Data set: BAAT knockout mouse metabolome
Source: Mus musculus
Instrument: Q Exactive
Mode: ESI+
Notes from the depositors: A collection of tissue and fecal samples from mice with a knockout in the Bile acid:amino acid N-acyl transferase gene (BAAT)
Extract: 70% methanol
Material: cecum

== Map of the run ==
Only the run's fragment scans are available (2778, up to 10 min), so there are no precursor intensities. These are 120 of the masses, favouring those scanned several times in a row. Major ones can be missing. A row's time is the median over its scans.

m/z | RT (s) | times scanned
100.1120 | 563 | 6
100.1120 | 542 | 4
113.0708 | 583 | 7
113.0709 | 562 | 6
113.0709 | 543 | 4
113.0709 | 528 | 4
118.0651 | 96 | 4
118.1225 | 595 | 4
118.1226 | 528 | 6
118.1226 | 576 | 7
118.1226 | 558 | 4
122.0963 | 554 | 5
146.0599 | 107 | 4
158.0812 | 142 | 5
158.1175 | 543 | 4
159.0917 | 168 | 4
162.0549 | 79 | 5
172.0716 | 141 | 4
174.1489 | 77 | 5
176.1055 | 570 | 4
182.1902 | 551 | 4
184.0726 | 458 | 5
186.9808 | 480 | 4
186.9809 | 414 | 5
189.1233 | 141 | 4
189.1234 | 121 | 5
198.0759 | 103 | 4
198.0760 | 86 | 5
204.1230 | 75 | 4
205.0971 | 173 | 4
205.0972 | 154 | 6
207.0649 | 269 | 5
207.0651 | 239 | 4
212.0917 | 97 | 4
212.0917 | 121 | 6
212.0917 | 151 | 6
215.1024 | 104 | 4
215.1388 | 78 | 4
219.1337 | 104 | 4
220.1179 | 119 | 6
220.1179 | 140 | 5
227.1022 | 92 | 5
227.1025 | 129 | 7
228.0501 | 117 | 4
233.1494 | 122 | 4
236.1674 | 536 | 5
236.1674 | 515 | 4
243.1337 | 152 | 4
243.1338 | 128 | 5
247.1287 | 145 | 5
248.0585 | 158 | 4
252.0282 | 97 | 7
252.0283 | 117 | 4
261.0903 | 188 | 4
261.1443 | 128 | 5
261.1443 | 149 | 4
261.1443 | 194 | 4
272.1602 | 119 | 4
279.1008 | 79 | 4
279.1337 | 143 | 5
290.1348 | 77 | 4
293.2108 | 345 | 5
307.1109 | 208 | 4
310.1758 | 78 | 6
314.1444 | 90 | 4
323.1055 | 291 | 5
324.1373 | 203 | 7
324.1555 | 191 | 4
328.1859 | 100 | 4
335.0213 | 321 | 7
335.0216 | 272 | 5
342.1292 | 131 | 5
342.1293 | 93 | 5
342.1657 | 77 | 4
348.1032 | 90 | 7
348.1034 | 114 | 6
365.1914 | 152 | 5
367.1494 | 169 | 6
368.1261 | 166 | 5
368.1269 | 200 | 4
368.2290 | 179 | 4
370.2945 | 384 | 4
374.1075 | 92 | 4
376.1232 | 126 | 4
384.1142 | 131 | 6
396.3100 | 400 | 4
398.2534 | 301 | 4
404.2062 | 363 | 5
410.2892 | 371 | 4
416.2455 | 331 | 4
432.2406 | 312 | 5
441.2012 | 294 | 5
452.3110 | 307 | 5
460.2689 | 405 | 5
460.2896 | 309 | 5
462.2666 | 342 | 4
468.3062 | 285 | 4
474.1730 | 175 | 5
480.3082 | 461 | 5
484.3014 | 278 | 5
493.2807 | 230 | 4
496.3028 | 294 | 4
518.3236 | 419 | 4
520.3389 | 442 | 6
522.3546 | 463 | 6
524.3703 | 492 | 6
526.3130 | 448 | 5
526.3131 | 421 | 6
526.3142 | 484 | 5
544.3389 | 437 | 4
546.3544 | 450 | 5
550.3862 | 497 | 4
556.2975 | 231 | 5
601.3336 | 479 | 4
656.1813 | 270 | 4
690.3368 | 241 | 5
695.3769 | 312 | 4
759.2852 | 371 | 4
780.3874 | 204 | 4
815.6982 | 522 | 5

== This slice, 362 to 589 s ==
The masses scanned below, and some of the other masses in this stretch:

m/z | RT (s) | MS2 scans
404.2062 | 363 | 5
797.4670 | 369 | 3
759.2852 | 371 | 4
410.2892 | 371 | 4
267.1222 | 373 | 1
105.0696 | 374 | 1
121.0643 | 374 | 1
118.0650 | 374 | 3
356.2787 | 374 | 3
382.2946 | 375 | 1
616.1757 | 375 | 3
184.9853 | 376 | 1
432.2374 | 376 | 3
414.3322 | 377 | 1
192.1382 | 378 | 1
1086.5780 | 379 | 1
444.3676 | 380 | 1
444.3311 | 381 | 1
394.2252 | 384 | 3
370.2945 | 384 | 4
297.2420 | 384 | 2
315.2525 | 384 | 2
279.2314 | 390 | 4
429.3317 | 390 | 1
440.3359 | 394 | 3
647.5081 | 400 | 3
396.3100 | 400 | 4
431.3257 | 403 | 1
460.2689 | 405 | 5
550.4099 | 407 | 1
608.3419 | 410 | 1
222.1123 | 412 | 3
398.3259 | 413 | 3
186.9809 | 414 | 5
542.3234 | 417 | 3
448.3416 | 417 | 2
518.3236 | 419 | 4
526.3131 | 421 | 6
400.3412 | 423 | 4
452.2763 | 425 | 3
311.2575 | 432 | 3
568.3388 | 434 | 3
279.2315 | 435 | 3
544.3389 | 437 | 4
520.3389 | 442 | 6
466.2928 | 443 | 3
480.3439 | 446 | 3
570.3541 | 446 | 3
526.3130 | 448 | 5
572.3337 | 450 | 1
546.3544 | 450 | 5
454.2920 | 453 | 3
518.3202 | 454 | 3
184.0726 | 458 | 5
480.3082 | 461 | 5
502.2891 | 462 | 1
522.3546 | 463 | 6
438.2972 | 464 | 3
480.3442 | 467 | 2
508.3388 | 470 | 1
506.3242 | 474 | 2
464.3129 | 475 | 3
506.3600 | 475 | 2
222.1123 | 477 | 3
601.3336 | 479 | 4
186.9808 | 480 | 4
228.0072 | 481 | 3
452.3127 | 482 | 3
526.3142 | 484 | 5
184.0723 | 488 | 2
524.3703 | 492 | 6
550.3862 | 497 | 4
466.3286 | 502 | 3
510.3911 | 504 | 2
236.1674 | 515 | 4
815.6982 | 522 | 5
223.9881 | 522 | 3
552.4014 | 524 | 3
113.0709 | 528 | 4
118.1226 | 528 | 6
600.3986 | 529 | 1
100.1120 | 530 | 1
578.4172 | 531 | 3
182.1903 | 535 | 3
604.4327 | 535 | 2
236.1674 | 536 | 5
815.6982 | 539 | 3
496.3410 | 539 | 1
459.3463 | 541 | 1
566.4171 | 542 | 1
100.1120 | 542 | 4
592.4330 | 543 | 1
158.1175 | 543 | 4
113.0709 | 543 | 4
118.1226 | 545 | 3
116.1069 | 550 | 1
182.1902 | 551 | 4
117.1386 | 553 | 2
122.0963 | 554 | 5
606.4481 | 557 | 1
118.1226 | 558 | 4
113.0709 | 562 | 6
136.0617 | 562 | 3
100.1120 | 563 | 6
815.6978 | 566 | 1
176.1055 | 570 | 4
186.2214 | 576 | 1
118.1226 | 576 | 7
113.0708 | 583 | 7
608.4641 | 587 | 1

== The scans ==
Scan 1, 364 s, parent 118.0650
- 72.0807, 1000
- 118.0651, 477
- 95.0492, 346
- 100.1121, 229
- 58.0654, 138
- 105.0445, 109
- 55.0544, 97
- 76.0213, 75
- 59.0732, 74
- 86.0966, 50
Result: Ion formula C8H8N+; adduct and structure open.

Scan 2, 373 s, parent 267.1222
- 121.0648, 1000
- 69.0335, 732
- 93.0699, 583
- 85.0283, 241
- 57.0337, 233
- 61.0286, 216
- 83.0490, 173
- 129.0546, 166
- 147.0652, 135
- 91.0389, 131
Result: Ion formula C14H19O5+; adduct and structure open. Confidence 1.00.
Peak assignments: 57.0337 C3H5O+; 61.0286 C2H5O2+; 69.0335 C4H5O+; 83.0490 C5H7O+; 85.0283 C4H5O2+; 91.0389 C3H7O3+; 93.0699 C7H9+; 121.0648 C8H9O+; 129.0546 C6H9O3+; 147.0652 C6H11O4+

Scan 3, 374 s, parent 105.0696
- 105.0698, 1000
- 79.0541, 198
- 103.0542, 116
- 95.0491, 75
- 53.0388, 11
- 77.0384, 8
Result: Ion formula C8H9+; adduct and structure open. May be an in-source fragment. Confidence 1.00.
Peak assignments: 53.0388 C4H5+ (C4H4 lost); 79.0541 C6H7+ (C2H2 lost); 105.0698 precursor

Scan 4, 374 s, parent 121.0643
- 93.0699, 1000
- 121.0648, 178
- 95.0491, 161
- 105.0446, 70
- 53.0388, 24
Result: Ion formula C8H9O+; adduct and structure open. Confidence 1.00.
Peak assignments: 93.0699 C7H9+ (CO lost); 95.0491 C6H7O+ (C2H2 lost); 121.0648 precursor

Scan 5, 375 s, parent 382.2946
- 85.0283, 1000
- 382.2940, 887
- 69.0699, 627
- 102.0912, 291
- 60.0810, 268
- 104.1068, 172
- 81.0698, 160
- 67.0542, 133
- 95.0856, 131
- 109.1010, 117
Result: Level 3: related to CAR 18:2, with -C3H6 (-42.0470 Da). Ion C22H40NO4+, neutral C22H39NO4. The scaffold is a hypothesis.
Peak assignments: 60.0810 C3H10N+; 67.0542 C5H7+; 69.0699 C5H9+; 81.0698 C6H9+; 85.0283 C4H5O2+; 95.0856 C7H11+; 109.1010 C8H13+; 382.2940 precursor

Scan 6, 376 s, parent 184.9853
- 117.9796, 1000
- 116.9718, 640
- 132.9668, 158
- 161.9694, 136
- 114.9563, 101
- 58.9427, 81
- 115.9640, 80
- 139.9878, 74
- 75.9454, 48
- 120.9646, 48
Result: Likely inorganic or metal-containing ion. Confidence 0.80.

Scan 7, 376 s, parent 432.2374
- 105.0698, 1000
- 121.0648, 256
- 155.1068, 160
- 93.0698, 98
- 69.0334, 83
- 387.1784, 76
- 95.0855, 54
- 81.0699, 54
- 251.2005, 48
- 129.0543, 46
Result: Best ion formula, uncertain: C24H34NO6+. Confidence 0.85.
Peak assignments: 69.0334 C4H5O+; 81.0699 C6H9+; 93.0698 C7H9+; 95.0855 C7H11+; 105.0698 C8H9+; 121.0648 C8H9O+; 129.0543 C6H9O3+; 155.1068 C9H15O2+; 251.2005 C16H27O2+; 387.1784 C22H27O6+ (C2H7N lost)

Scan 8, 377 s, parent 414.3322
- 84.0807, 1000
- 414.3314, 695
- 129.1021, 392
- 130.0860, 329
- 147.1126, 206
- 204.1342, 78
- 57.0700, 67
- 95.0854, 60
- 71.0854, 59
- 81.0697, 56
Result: C22H44N3O4+; most likely C22H43N3O4 as [M+H]+. No structure assigned. Confidence 0.96. Class: Carboxylic acids and derivatives.
Peak assignments: 57.0700 C4H9+; 71.0854 C5H11+; 81.0697 C6H9+; 84.0807 C5H10N+; 95.0854 C7H11+; 129.1021 C6H13N2O+; 130.0860 C6H12NO2+; 147.1126 C6H15N2O2+; 204.1342 C8H18N3O3+; 414.3314 precursor
Structure candidates for C22H43N3O4 [M+H]+, most likely first: 0.22 CCCCCCCCCCCCCC(=O)NCC(=O)NC(CCCCN)C(=O)O (in silico); 0.78 other

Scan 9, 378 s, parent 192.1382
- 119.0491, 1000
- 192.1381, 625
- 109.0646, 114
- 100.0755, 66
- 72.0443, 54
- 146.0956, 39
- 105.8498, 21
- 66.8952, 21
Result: Ion formula C12H18NO+; adduct and structure open. Confidence 1.00. Class: Benzene and substituted derivatives.
Peak assignments: 72.0443 C3H6NO+; 100.0755 C5H10NO+ (C7H8 lost); 109.0646 C7H9O+ (C5H9N lost); 119.0491 C8H7O+ (C4H11N lost); 192.1381 precursor

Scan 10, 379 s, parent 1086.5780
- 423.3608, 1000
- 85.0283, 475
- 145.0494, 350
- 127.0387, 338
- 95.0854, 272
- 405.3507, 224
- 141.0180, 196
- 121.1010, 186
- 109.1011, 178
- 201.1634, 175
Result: Small ions: 145.0494 C6H9O4+, 141.0180 C6H5O4+, 127.0387 C6H7O3+, 121.1010 C9H13+, 109.1011 C8H13+, 95.0854 C7H11+, 85.0283 C4H5O2+.

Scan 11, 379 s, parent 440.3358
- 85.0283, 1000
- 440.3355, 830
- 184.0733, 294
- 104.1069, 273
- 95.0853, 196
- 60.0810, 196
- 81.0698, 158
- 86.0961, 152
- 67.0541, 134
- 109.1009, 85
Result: acylcarnitine; CAR 18:2;O; C25H45NO5; [M+H]+.
Peak assignments: 60.0810 C3H10N+; 67.0541 C5H7+; 81.0698 C6H9+; 85.0283 C4H5O2+; 86.0961 C5H12N+; 95.0853 C7H11+; 104.1069 C5H14NO+; 109.1009 C8H13+; 440.3355 precursor

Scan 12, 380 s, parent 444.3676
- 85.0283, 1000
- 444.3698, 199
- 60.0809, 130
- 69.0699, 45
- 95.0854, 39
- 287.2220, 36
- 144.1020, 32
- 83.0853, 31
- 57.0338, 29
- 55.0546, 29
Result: [M+H]+ of CAR 18:0;O, C25H49NO5 (rule-based lipid annotation).
Peak assignments: 60.0809 C3H10N+; 69.0699 C5H9+; 85.0283 C4H5O2+; 444.3698 precursor

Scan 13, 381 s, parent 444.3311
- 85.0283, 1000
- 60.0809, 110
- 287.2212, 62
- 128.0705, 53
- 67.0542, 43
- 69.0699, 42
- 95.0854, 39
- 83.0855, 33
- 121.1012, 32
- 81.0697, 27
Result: [M+H]+ of CAR 17:1;O2, C24H45NO6 (rule-based lipid annotation).
Peak assignments: 60.0809 C3H10N+; 67.0542 C5H7+; 69.0699 C5H9+; 85.0283 C4H5O2+; 128.0705 C6H10NO2+; 287.2212 C16H31O4+

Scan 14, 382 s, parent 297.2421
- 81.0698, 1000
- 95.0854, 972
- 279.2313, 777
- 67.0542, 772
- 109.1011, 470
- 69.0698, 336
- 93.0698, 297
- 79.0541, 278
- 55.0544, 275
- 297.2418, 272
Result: Ion formula C18H33O3+; adduct and structure open. Confidence 1.00.
Peak assignments: 55.0544 C4H7+; 67.0542 C5H7+; 69.0698 C5H9+; 79.0541 C6H7+; 81.0698 C6H9+; 93.0698 C7H9+; 95.0854 C7H11+; 109.1011 C8H13+; 279.2313 C18H31O2+ (H2O lost); 297.2418 precursor

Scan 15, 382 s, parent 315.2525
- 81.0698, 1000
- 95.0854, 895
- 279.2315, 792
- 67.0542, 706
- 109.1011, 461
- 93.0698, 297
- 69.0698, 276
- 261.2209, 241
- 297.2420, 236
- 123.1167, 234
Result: Tentatively the lipid FA 18:1;O2 (C18H34O4, [M+H]+). Confidence 0.55.
Peak assignments: 67.0542 C5H7+; 69.0698 C5H9+; 81.0698 C6H9+; 93.0698 C7H9+; 95.0854 C7H11+; 109.1011 C8H13+; 123.1167 C9H15+; 261.2209 C18H29O+ (3 H2O lost); 279.2315 C18H31O2+ (2 H2O lost); 297.2420 C18H33O3+ (H2O lost)

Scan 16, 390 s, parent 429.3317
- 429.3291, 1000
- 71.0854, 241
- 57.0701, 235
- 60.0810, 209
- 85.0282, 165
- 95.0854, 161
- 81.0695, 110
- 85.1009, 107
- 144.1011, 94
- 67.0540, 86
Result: Ranked ion formulas (unconfirmed): C23H45N2O5+, score 0.67. Top candidate: [M+H]+ of C23H44N2O5. Assuming C23H45N2O5+: fragments: 144.1011 C7H14NO2+, 95.0854 C7H11+, 85.1009 C6H13+, 85.0282 C4H5O2+, 81.0695 C6H9+, 71.0854 C5H11+, 67.0540 C5H7+, 60.0810 C3H10N+, 57.0701 C4H9+.

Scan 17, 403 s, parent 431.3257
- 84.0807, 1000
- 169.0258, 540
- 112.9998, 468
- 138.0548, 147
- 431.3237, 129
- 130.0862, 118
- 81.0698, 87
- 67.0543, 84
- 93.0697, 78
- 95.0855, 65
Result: Tentatively the lipid FA 20:5 amide of lysine (C26H42N2O3, [M+H]+). Confidence 0.53.
Peak assignments: 67.0543 C5H7+; 81.0698 C6H9+; 84.0807 C5H10N+; 93.0697 C7H9+; 95.0855 C7H11+; 130.0862 C6H12NO2+; 138.0548 C7H8NO2+; 431.3237 precursor

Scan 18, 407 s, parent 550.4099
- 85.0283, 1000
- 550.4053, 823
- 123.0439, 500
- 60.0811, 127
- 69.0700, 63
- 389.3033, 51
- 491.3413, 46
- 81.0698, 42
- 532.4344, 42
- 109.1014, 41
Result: Small ions: 123.0439 C7H7O2+, 85.0283 C4H5O2+, 69.0700 C5H9+, 60.0811 C3H10N+.

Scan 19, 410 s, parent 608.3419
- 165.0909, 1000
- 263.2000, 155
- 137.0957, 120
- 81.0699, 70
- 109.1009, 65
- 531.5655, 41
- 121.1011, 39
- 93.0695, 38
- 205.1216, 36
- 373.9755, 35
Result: Ranked ion formulas (unconfirmed): C32H50NO10+, score 0.77. Top candidate: [M+NH4]+ of C32H46O10. Assuming C32H50NO10+: fragments: 263.2000 C17H27O2+, 165.0909 C10H13O2+, 137.0957 C9H13O+, 109.1009 C8H13+, 81.0699 C6H9+.

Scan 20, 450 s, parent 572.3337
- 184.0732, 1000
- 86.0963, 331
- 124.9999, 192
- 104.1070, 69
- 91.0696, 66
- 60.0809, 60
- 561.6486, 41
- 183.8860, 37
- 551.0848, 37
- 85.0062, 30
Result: Small ions: 104.1070 C5H14NO+, 86.0963 C5H12N+, 60.0809 C3H10N+.

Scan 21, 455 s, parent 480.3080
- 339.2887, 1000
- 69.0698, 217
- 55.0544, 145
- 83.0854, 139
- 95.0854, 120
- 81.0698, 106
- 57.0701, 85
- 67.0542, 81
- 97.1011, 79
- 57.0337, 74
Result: [M+H]+ of LPE 18:1, C23H46NO7P (rule-based lipid annotation).
Peak assignments: 55.0544 C4H7+; 57.0337 C3H5O+; 57.0701 C4H9+; 67.0542 C5H7+; 69.0698 C5H9+; 81.0698 C6H9+; 83.0854 C6H11+; 95.0854 C7H11+; 97.1011 C7H13+; 339.2887 C21H39O3+

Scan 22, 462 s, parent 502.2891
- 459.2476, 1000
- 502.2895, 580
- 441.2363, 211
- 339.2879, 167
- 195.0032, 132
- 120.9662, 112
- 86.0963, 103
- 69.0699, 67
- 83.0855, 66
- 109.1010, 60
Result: Comes out with scan 21, and the two masses fit one molecule, C23H46NO7P, as [M+H]+ there and [M+Na]+ here. That would make the ion C23H46NNaO7P+.
Peak assignments: 69.0699 C5H9+; 83.0855 C6H11+; 86.0963 C5H12N+; 109.1010 C8H13+; 195.0032 C3H9NaO6P+; 339.2879 C21H39O3+; 441.2363 C21H39NaO6P+ (C2H7NO lost); 459.2476 C21H41NaO7P+ (C2H5N lost); 502.2895 precursor

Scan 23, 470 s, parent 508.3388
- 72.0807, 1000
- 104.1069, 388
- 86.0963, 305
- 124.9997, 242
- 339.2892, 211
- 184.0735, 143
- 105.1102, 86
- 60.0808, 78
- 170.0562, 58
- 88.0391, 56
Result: Tentatively the lipid LPC 17:1 (C25H50NO7P, [M+H]+). Confidence 0.58.
Peak assignments: 60.0808 C3H10N+; 72.0807 C4H10N+; 86.0963 C5H12N+; 88.0391 C3H6NO2+; 104.1069 C5H14NO+; 124.9997 C2H6O4P+; 184.0735 C5H15NO4P+; 339.2892 C21H39O3+

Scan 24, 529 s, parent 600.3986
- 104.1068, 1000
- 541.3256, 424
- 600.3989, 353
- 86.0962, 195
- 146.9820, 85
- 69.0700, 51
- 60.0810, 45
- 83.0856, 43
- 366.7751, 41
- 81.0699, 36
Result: Lipid LPC 22:1 (C30H60NO7P, [M+Na]+); chains and positions are not fixed. Confidence 0.93.
Peak assignments: 60.0810 C3H10N+; 69.0700 C5H9+; 83.0856 C6H11+; 86.0962 C5H12N+; 104.1068 C5H14NO+; 146.9820 C2H5NaO4P+; 541.3256 C27H51NaO7P+ (C3H9N lost); 600.3989 precursor

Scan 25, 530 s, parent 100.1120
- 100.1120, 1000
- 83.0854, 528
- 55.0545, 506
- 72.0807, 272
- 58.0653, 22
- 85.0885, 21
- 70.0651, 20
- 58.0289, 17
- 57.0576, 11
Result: Ion formula C6H14N+; adduct and structure open. Confidence 1.00. Class: Organonitrogen compounds. May be an in-source fragment.
Peak assignments: 55.0545 C4H7+ (C2H7N lost); 58.0653 C3H8N+ (C3H6 lost); 72.0807 C4H10N+ (C2H4 lost); 83.0854 C6H11+ (NH3 lost); 100.1120 precursor

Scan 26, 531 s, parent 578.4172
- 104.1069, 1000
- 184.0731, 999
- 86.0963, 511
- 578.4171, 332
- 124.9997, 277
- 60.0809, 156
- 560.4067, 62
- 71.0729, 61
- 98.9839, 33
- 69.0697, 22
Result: Comes out with scan 24, and together they fit one molecule, C30H60NO7P, as [M+Na]+ there and [M+H]+ here. Fragments are those of a lysophosphatidylcholine. Mass fits LPC 22:1, C30H60NO7P, as [M+H]+.
Peak assignments: 60.0809 C3H10N+; 86.0963 C5H12N+; 104.1069 C5H14NO+; 124.9997 C2H6O4P+; 184.0731 C5H15NO4P+; 560.4067 C30H59NO6P+ (H2O lost); 578.4171 precursor

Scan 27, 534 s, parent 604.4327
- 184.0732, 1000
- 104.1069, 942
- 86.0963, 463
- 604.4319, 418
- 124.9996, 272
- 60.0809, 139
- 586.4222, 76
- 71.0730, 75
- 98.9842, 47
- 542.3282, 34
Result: Lipid: LPC 24:2 (C32H62NO7P, [M+H]+).
Peak assignments: 60.0809 C3H10N+; 86.0963 C5H12N+; 98.9842 H4O4P+; 104.1069 C5H14NO+; 124.9996 C2H6O4P+; 184.0732 C5H15NO4P+; 586.4222 C32H61NO6P+ (H2O lost); 604.4319 precursor

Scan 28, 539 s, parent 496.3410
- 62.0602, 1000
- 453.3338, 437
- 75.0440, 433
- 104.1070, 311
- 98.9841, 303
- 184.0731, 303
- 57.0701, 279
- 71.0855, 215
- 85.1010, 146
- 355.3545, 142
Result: Lipid: LPC 16:0 (C24H50NO7P, [M+H]+).
Peak assignments: 57.0701 C4H9+; 62.0602 C2H8NO+; 71.0855 C5H11+; 75.0440 C3H7O2+; 85.1010 C6H13+; 98.9841 H4O4P+; 104.1070 C5H14NO+; 184.0731 C5H15NO4P+; 453.3338 C23H50O6P+ (HNCO lost)

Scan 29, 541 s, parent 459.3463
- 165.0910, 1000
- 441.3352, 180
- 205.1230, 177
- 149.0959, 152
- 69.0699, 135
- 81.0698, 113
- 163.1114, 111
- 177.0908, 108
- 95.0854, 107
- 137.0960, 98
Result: Ion formula C29H47O4+; adduct and structure open. Confidence 1.00. Class: Prenol lipids.
Peak assignments: 69.0699 C5H9+; 81.0698 C6H9+; 95.0854 C7H11+; 137.0960 C9H13O+; 149.0959 C10H13O+; 163.1114 C11H15O+; 165.0910 C10H13O2+; 177.0908 C11H13O2+; 205.1230 C13H17O2+; 441.3352 C29H45O3+ (H2O lost)

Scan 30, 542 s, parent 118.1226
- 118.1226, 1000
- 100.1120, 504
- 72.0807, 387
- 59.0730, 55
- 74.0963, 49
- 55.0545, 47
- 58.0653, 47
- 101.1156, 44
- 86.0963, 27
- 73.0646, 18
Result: C6H16NO+; most likely C6H15NO as [M+H]+. No structure assigned. Confidence 0.99.
Peak assignments: 55.0545 C4H7+; 58.0653 C3H8N+ (C3H8O lost); 72.0807 C4H10N+ (C2H6O lost); 74.0963 C4H12N+ (C2H4O lost); 86.0963 C5H12N+ (CH4O lost); 100.1120 C6H14N+ (H2O lost); 118.1226 precursor
Structure candidates for C6H15NO [M+H]+, most likely first: 0.38 N,N-Diethylethanolamine, CCN(CC)CCO; 0.07 3-(ethylamino)butan-2-ol, CCNC(C)C(C)O; 0.55 other

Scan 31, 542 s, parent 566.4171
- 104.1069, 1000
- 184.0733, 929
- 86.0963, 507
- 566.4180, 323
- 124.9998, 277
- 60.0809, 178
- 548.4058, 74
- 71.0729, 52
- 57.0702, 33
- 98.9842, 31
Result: [M+H]+ of LPC 21:0, C29H60NO7P (rule-based lipid annotation).
Peak assignments: 60.0809 C3H10N+; 86.0963 C5H12N+; 104.1069 C5H14NO+; 124.9998 C2H6O4P+; 184.0733 C5H15NO4P+; 548.4058 C29H59NO6P+ (H2O lost); 566.4180 precursor

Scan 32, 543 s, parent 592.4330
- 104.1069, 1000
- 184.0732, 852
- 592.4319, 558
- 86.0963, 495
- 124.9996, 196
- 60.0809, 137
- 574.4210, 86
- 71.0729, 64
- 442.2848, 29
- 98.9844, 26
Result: lysophosphatidylcholine; LPC 23:1; C31H62NO7P; [M+H]+.
Peak assignments: 60.0809 C3H10N+; 86.0963 C5H12N+; 104.1069 C5H14NO+; 124.9996 C2H6O4P+; 184.0732 C5H15NO4P+; 574.4210 C31H61NO6P+ (H2O lost); 592.4319 precursor

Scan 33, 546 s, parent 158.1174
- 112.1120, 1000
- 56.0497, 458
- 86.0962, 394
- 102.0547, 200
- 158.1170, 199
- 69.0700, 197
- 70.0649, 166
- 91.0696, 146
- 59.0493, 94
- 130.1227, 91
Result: C8H16NO2+; most likely C8H15NO2 as [M+H]+. No structure assigned. Confidence 0.85.
Peak assignments: 56.0497 C3H6N+; 59.0493 C3H7O+ (C5H9NO lost); 69.0700 C5H9+ (C3H7NO2 lost); 70.0649 C4H8N+ (C4H8O2 lost); 86.0962 C5H12N+ (C3H4O2 lost); 102.0547 C4H8NO2+ (C4H8 lost); 112.1120 C7H14N+ (CH2O2 lost); 130.1227 C7H16NO+ (CO lost); 158.1170 precursor
Structure candidates for C8H15NO2 [M+H]+, most likely first: 0.13 2-(ethenylamino)-4-methylpentanoic acid, C=CNC(CC(C)C)C(=O)O; 0.04 2-methyl-4-(2-methylpropyl)-1,3-oxazolidin-5-one, CC(C)CC1NC(C)OC1=O; 0.83 other

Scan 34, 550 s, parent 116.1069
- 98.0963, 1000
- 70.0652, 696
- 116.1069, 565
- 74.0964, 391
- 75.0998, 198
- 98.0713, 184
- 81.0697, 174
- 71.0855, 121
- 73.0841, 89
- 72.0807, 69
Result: Ion formula C6H14NO+; adduct and structure open. Confidence 1.00.
Peak assignments: 70.0652 C4H8N+ (C2H6O lost); 71.0855 C5H11+ (CH3NO lost); 72.0807 C4H10N+ (C2H4O lost); 74.0964 C4H12N+ (C2H2O lost); 81.0697 C6H9+ (H2O + NH3 lost); 98.0963 C6H12N+ (H2O lost); 116.1069 precursor

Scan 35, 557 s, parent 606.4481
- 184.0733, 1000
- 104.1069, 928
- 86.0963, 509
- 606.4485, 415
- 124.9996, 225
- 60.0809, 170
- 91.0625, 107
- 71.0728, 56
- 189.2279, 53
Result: [M+H]+ of LPC 24:1, C32H64NO7P (rule-based lipid annotation).
Peak assignments: 60.0809 C3H10N+; 86.0963 C5H12N+; 104.1069 C5H14NO+; 124.9996 C2H6O4P+; 184.0733 C5H15NO4P+; 606.4485 precursor

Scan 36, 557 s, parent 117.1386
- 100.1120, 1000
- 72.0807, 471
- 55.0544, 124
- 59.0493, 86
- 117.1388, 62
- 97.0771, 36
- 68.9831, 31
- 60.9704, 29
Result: C6H17N2+; most likely C6H16N2 as [M+H]+. No structure assigned. Confidence 0.99. Class: Organonitrogen compounds.
Peak assignments: 55.0544 C4H7+; 72.0807 C4H10N+ (C2H7N lost); 100.1120 C6H14N+ (NH3 lost); 117.1388 precursor

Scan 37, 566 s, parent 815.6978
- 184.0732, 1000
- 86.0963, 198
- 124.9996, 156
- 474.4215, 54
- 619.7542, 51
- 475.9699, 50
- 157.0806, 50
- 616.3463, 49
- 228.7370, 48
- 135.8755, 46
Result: Lipid: SM 42:1;O2 (C47H95N2O6P, [M+H]+).
Peak assignments: 86.0963 C5H12N+; 124.9996 C2H6O4P+; 184.0732 C5H15NO4P+

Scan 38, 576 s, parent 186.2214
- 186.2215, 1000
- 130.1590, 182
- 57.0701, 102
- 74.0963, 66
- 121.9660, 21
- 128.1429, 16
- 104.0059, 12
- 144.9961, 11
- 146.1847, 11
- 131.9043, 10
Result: Ion formula C12H28N+; adduct and structure open. Confidence 1.00. Class: Organonitrogen compounds.
Peak assignments: 57.0701 C4H9+; 74.0963 C4H12N+; 128.1429 C8H18N+ (C4H10 lost); 130.1590 C8H20N+ (C4H8 lost); 186.2215 precursor

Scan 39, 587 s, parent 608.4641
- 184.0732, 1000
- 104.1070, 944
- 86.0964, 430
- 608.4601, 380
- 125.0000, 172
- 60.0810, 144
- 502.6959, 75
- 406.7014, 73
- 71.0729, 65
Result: [M+H]+ of LPC 24:0, C32H66NO7P (rule-based lipid annotation).
Peak assignments: 60.0810 C3H10N+; 86.0964 C5H12N+; 104.1070 C5H14NO+; 125.0000 C2H6O4P+; 184.0732 C5H15NO4P+; 608.4601 precursor

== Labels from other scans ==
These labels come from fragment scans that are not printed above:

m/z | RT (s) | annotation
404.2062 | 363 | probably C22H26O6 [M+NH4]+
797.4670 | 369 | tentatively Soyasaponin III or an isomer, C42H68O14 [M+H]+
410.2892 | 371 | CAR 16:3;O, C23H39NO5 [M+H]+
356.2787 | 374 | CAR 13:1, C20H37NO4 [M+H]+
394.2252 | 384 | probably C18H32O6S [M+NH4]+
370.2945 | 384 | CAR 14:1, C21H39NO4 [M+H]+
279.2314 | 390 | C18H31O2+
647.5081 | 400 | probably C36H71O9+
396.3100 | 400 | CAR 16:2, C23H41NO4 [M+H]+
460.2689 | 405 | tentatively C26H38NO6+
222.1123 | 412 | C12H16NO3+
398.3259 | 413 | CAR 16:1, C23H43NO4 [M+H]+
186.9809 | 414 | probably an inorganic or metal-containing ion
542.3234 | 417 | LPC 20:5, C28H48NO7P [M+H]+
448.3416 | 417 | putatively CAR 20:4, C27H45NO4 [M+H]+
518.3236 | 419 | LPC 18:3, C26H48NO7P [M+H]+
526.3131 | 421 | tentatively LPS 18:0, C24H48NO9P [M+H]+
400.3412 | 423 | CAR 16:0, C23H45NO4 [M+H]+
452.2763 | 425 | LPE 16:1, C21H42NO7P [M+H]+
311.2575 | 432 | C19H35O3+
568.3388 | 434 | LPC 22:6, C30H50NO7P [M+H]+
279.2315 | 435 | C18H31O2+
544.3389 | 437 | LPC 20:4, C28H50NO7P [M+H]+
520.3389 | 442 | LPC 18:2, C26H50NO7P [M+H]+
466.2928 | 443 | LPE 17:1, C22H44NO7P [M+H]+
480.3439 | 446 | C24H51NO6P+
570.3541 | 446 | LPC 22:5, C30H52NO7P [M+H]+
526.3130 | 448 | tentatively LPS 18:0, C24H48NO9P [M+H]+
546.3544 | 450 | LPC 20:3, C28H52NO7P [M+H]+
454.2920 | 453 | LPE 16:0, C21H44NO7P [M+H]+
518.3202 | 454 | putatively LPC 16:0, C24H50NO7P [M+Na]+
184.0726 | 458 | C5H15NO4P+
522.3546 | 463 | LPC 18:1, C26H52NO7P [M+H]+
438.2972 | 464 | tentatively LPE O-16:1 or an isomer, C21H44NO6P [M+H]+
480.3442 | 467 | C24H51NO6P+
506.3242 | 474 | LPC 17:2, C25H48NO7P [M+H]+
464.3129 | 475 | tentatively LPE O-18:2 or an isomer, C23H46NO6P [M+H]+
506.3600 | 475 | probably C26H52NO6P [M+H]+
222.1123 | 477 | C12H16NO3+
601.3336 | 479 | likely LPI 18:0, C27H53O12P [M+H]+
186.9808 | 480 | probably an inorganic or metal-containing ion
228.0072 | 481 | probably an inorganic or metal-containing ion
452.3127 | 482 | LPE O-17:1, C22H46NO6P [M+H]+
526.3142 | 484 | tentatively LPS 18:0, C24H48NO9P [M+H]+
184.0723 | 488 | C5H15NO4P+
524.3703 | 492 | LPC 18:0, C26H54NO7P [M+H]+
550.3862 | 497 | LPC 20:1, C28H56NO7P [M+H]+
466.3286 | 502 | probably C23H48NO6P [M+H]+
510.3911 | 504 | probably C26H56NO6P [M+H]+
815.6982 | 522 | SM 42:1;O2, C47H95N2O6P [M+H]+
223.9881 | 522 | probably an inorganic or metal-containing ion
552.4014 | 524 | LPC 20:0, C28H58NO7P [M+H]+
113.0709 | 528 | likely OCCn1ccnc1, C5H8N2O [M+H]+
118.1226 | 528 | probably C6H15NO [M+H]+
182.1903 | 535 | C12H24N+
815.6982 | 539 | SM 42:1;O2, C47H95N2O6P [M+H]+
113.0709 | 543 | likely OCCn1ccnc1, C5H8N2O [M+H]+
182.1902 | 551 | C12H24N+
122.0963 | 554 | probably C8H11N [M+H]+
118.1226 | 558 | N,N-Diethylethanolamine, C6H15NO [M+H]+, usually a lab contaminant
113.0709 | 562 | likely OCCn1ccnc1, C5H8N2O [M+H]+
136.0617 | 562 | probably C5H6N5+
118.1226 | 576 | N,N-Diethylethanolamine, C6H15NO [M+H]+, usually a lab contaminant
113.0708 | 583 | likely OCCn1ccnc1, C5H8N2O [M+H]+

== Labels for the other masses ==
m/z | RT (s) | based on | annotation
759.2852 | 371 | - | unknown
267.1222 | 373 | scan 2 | C14H19O5+
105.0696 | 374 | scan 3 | C8H9+
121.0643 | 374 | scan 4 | C8H9O+
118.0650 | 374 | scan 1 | probably C8H8N+
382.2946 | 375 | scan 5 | C22H40NO4+
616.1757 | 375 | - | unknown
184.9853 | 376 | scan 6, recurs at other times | probably an inorganic or metal-containing ion (perhaps background, or a peak's tail)
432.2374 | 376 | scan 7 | tentatively C24H34NO6+
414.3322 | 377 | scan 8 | probably C22H43N3O4 [M+H]+
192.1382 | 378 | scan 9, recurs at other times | C12H18NO+ (perhaps background, or a peak's tail)
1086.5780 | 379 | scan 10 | unknown
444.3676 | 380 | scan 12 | CAR 18:0;O, C25H49NO5 [M+H]+
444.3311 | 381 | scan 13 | CAR 17:1;O2, C24H45NO6 [M+H]+
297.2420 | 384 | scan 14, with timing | probably [M+H-H2O]+ of the molecule that gives 315.2525 (tentatively FA 18:1;O2)
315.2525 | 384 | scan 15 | tentatively FA 18:1;O2, C18H34O4 [M+H]+
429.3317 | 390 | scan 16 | unknown
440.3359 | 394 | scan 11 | CAR 18:2;O, C25H45NO5 [M+H]+
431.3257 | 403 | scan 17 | tentatively FA 20:5 amide of lysine, C26H42N2O3 [M+H]+
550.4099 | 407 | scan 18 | unknown
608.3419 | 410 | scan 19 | unknown
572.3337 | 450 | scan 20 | unknown
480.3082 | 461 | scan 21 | LPE 18:1, C23H46NO7P [M+H]+
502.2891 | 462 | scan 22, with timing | probably [M+Na]+ of the molecule that gives 480.3082 (LPE 18:1)
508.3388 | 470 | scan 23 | tentatively LPC 17:1, C25H50NO7P [M+H]+, often an added standard
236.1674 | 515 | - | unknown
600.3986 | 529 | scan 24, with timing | probably [M+Na]+ of the molecule that gives 578.4172 (LPC 22:1)
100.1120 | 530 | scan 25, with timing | probably [M+H-H2O]+ of the molecule that gives 118.1226 (C6H15NO)
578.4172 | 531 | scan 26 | LPC 22:1, C30H60NO7P [M+H]+
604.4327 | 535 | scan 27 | LPC 24:2, C32H62NO7P [M+H]+
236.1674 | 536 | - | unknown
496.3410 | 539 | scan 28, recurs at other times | LPC 16:0, C24H50NO7P [M+H]+ (perhaps background, or a peak's tail)
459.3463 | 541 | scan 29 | C29H47O4+
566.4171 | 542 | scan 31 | LPC 21:0, C29H60NO7P [M+H]+
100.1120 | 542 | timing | probably [M+H-H2O]+ of the molecule that gives 118.1226 (C6H15NO)
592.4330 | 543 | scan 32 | LPC 23:1, C31H62NO7P [M+H]+
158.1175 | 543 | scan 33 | probably C8H15NO2 [M+H]+
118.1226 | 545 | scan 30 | probably C6H15NO [M+H]+
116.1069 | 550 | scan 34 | C6H14NO+
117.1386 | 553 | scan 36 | probably C6H16N2 [M+H]+
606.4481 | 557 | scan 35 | LPC 24:1, C32H64NO7P [M+H]+
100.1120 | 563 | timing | probably [M+H-H2O]+ of the molecule that gives 118.1226 (N,N-Diethylethanolamine), usually a lab contaminant
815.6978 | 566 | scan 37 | SM 42:1;O2, C47H95N2O6P [M+H]+
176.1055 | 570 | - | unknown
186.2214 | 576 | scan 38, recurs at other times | C12H28N+ (perhaps background, or a peak's tail)
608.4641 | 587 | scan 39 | LPC 24:0, C32H66NO7P [M+H]+

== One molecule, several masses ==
- At 384 s, 2 masses probably come from one molecule, tentatively FA 18:1;O2 (C18H34O4): 315.2525 [M+H]+ and 297.2420 [M+H-H2O]+.
- At 461 s, 2 masses probably come from one molecule, LPE 18:1 (C23H46NO7P): 480.3082 [M+H]+ and 502.2891 [M+Na]+.
- At 528 s, 2 masses probably come from one molecule, C6H15NO: 118.1226 [M+H]+ and 100.1120 [M+H-H2O]+.
- At 531 s, 2 masses probably come from one molecule, LPC 22:1 (C30H60NO7P): 578.4172 [M+H]+ and 600.3986 [M+Na]+.
- At 545 s, 2 masses probably come from one molecule, C6H15NO: 118.1226 [M+H]+ and 100.1120 [M+H-H2O]+.
- At 558 s, 2 masses probably come from one molecule, N,N-Diethylethanolamine (C6H15NO), usually a lab contaminant: 118.1226 [M+H]+ and 100.1120 [M+H-H2O]+.